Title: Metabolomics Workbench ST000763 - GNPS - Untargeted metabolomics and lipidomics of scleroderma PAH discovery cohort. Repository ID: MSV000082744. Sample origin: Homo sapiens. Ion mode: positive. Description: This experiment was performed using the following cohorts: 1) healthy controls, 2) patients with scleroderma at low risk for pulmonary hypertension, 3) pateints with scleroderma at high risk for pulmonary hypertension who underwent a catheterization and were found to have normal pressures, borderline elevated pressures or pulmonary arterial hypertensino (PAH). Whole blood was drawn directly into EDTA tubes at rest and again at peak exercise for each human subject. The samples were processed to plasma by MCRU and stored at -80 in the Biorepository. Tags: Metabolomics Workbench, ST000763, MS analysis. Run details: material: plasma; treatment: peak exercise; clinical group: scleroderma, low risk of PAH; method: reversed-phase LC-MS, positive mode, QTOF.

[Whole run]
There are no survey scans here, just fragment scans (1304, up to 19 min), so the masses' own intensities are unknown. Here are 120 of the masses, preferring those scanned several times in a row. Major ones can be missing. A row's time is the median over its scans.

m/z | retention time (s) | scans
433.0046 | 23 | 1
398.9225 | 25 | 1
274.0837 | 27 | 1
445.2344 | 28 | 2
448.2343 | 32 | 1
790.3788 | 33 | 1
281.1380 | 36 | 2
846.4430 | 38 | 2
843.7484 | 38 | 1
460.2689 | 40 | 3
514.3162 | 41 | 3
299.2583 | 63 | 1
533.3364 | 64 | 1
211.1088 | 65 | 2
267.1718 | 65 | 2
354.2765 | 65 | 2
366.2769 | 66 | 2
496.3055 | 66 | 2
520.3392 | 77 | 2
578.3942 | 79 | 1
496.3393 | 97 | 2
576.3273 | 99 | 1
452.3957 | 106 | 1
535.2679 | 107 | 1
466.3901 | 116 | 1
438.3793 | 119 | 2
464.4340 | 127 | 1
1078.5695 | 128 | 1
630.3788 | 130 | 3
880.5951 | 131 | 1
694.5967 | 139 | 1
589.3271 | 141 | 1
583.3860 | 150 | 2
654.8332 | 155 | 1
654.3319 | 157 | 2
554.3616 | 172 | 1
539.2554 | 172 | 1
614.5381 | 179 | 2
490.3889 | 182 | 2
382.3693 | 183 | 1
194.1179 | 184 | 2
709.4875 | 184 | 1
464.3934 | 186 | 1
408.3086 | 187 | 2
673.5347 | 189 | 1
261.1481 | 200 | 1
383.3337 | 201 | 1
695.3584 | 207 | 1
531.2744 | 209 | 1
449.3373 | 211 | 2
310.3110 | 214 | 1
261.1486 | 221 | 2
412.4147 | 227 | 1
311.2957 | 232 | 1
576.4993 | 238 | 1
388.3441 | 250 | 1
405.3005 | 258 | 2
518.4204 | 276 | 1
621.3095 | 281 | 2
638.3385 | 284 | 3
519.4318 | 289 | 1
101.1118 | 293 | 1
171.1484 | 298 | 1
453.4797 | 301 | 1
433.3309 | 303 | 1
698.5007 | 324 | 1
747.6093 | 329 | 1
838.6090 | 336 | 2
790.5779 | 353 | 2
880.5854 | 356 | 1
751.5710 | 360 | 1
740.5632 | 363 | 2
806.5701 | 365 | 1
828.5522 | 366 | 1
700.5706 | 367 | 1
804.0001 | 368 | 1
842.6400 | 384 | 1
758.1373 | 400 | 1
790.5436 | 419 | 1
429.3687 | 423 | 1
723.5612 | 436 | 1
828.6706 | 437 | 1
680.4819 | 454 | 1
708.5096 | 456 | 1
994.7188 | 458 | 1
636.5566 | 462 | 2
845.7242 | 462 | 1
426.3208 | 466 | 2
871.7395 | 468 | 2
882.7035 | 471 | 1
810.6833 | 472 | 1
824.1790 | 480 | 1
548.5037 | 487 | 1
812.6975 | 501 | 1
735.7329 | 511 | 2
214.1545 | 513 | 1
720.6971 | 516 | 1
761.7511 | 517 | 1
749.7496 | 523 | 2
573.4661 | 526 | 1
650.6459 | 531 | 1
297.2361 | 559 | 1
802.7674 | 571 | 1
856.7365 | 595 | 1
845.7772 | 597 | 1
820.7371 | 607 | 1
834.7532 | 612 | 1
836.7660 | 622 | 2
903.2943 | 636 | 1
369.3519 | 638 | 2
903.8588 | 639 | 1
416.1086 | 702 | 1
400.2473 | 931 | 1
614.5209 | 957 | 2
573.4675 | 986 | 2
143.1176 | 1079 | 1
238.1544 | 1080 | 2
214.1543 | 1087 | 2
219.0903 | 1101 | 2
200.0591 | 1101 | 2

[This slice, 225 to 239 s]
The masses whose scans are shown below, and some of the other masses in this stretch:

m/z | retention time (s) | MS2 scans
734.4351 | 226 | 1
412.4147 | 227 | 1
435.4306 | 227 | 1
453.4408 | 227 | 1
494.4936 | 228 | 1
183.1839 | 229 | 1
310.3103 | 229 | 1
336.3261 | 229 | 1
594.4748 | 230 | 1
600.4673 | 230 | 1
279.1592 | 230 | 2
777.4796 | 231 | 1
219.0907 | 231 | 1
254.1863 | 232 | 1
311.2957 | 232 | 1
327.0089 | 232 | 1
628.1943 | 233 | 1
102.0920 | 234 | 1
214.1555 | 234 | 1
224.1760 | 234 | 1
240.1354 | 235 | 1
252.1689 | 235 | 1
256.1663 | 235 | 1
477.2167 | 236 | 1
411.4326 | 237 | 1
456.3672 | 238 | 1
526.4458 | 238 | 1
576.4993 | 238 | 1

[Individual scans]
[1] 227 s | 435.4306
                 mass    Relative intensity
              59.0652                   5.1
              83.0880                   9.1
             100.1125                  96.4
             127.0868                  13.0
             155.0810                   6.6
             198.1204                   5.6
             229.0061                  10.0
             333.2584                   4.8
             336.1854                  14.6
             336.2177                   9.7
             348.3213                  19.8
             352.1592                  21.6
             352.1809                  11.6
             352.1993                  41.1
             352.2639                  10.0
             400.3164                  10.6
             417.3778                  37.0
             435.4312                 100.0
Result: Best ion formula, uncertain: C28H55N2O+. A better scan would help confirm this.

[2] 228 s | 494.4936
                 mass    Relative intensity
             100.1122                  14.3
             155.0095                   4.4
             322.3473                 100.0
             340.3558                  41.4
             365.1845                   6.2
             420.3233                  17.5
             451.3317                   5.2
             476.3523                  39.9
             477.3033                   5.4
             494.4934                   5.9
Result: Best ion formula, uncertain: C32H64NO2+. Confidence 0.77.
Annotated peaks:
100.1122: C6H14N+
322.3473: C22H44N+
340.3558: C22H46NO+
494.4934: precursor

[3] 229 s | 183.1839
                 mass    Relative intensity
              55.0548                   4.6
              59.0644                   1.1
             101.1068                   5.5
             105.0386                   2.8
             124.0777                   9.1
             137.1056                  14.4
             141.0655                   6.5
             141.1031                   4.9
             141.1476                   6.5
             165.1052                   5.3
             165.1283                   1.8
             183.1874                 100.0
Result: By mass alone: 101.1068 C5H13N2+. No confident formula. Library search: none.

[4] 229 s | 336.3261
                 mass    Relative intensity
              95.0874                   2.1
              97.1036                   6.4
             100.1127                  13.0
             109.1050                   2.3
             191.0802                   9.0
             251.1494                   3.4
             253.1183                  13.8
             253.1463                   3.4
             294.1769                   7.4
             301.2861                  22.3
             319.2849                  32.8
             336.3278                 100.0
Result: Best ion formula, uncertain: C22H42NO+. A better scan would help confirm this.

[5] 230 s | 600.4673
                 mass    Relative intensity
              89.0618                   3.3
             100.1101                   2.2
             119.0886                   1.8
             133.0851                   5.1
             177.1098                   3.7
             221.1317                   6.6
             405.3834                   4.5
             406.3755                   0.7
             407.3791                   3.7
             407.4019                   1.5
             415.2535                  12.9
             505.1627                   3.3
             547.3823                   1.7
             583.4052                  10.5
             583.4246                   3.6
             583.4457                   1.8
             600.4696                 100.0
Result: Tentatively Polidocanol, CCCCCCCCCCCCOCCOCCOCCOCCOCCOCCOCCOCCOCCO or a related isomer (C30H62O10, [M+NH4]+).

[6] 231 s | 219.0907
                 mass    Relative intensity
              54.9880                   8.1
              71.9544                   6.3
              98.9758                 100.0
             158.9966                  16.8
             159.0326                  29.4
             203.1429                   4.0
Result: Likely metal adduct ion. Confidence 0.71.

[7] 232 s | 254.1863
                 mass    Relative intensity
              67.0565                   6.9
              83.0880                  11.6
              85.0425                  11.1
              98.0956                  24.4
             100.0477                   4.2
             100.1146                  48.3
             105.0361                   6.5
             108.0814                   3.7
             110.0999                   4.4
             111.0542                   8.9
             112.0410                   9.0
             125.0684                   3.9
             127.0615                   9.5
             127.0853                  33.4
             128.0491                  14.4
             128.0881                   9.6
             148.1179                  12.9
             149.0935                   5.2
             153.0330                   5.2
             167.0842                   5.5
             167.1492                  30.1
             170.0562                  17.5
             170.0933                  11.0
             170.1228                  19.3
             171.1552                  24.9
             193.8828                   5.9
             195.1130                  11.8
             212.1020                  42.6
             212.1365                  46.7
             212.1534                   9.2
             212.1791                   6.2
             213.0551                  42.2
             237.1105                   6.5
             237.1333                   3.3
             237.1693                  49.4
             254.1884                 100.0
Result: Best ion formula, uncertain: C13H24N3O2+. A better scan would help confirm this.

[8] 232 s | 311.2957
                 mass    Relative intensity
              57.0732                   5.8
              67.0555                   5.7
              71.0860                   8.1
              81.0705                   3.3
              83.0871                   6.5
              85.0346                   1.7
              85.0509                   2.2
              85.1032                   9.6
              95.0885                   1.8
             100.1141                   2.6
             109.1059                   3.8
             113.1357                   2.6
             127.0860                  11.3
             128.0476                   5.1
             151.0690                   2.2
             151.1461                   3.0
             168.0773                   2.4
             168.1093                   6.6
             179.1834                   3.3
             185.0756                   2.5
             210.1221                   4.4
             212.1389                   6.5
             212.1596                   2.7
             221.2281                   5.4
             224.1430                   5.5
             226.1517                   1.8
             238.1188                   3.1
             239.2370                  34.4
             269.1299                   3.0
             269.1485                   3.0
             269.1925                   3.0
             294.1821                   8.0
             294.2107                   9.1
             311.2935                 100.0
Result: Best ion formula, uncertain: C20H39O2+.

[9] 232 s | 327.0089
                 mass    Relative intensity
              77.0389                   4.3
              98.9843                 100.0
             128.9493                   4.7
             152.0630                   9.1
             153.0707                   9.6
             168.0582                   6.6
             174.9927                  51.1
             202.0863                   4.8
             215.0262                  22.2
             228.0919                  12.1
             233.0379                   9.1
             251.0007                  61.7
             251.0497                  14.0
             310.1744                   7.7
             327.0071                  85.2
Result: Likely formula C9H18Cl3O4P ([M+H]+, ion C9H19Cl3O4P+).

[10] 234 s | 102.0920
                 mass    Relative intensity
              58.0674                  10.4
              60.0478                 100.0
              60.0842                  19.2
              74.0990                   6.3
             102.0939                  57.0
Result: Best ion formula, uncertain: C5H12NO+.

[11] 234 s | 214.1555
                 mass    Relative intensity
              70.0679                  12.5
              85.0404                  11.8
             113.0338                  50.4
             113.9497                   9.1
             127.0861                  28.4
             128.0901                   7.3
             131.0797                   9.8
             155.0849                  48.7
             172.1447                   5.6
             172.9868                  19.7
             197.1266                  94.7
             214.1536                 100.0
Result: Best ion formula, uncertain: C10H20N3O2+. A better scan would help confirm this.

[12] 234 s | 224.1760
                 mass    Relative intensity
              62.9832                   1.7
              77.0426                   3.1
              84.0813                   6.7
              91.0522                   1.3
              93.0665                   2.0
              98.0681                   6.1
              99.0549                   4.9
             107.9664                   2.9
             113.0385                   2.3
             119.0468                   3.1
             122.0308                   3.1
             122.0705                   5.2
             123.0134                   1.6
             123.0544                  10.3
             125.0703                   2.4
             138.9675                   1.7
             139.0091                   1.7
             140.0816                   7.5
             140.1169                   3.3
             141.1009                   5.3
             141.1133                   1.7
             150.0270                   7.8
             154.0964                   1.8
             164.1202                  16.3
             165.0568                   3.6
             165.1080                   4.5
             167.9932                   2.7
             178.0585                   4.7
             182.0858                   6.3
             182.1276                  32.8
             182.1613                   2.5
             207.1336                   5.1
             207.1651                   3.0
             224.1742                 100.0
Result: By mass alone: 140.0816 C6H10N3O+, 99.0549 C4H7N2O+, 84.0813 C5H10N+. No confident formula. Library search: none.

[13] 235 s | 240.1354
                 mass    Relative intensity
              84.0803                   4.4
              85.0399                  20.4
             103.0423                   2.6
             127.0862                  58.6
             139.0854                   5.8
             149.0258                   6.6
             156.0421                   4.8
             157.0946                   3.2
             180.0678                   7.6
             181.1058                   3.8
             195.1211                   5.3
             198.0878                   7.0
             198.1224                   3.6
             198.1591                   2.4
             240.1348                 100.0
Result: Losses from the precursor: C3H6 to 198.0878. By mass alone: 85.0399 C3H5N2O+, 84.0803 C5H10N+. No confident formula. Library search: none.

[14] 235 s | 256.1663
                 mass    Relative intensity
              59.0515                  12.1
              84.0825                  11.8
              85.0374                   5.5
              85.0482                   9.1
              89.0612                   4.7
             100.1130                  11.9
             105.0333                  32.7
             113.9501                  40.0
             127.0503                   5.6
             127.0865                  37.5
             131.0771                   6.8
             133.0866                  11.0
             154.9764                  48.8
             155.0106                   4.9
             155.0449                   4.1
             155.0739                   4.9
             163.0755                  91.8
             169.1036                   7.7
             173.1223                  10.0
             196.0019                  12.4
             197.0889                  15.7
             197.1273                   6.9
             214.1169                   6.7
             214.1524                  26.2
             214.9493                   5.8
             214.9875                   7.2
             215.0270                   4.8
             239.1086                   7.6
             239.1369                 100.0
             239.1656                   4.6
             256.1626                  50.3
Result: By mass alone: 133.0866 C6H13O3+, 100.1130 C6H14N+. No confident formula. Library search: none.

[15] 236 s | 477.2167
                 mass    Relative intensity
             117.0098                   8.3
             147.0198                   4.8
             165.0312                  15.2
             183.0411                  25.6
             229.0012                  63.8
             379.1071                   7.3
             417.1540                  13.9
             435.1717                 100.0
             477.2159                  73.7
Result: Best ion formula, uncertain: C22H39O7P2+. Confidence 0.74. Likely class: Benzene and substituted derivatives.
Annotated peaks:
147.0198: C5H8O3P+
165.0312: C5H10O4P+
379.1071: C15H25O7P2+
435.1717: C19H33O7P2+
477.2159: precursor

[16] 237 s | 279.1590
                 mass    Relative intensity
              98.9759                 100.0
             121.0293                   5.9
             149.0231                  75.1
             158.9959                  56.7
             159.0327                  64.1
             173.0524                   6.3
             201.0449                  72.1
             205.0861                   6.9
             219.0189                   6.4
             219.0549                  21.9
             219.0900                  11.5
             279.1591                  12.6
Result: Likely calcium adduct ion: CaC10H27N2O4+. Confidence 0.73.

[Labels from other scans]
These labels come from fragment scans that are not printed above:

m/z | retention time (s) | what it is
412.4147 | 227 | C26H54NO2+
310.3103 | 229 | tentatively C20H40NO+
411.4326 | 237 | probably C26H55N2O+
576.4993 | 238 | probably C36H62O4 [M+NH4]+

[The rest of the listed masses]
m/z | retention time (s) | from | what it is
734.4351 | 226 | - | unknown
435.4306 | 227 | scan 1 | tentatively C28H55N2O+
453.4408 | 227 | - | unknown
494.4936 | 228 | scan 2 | tentatively C32H64NO2+
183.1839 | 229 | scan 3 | unknown
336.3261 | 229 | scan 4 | tentatively C22H42NO+
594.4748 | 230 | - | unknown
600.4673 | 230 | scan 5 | tentatively Polidocanol or an isomer, C30H62O10 [M+NH4]+, usually a lab contaminant
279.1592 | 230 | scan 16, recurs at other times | probably a calcium adduct ion (perhaps background, or a peak's tail)
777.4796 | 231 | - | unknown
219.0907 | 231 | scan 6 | probably a metal adduct ion
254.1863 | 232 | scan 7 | tentatively C13H24N3O2+
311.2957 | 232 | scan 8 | tentatively C20H39O2+
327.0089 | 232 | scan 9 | probably C9H18Cl3O4P [M+H]+
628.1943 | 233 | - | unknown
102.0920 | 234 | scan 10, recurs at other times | tentatively C5H12NO+ (perhaps background, or a peak's tail)
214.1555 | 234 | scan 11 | tentatively C10H20N3O2+
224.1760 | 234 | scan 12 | unknown
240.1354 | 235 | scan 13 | unknown
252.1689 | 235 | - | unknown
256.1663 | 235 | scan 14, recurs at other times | unknown (perhaps background, or a peak's tail)
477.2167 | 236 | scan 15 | tentatively C22H39O7P2+
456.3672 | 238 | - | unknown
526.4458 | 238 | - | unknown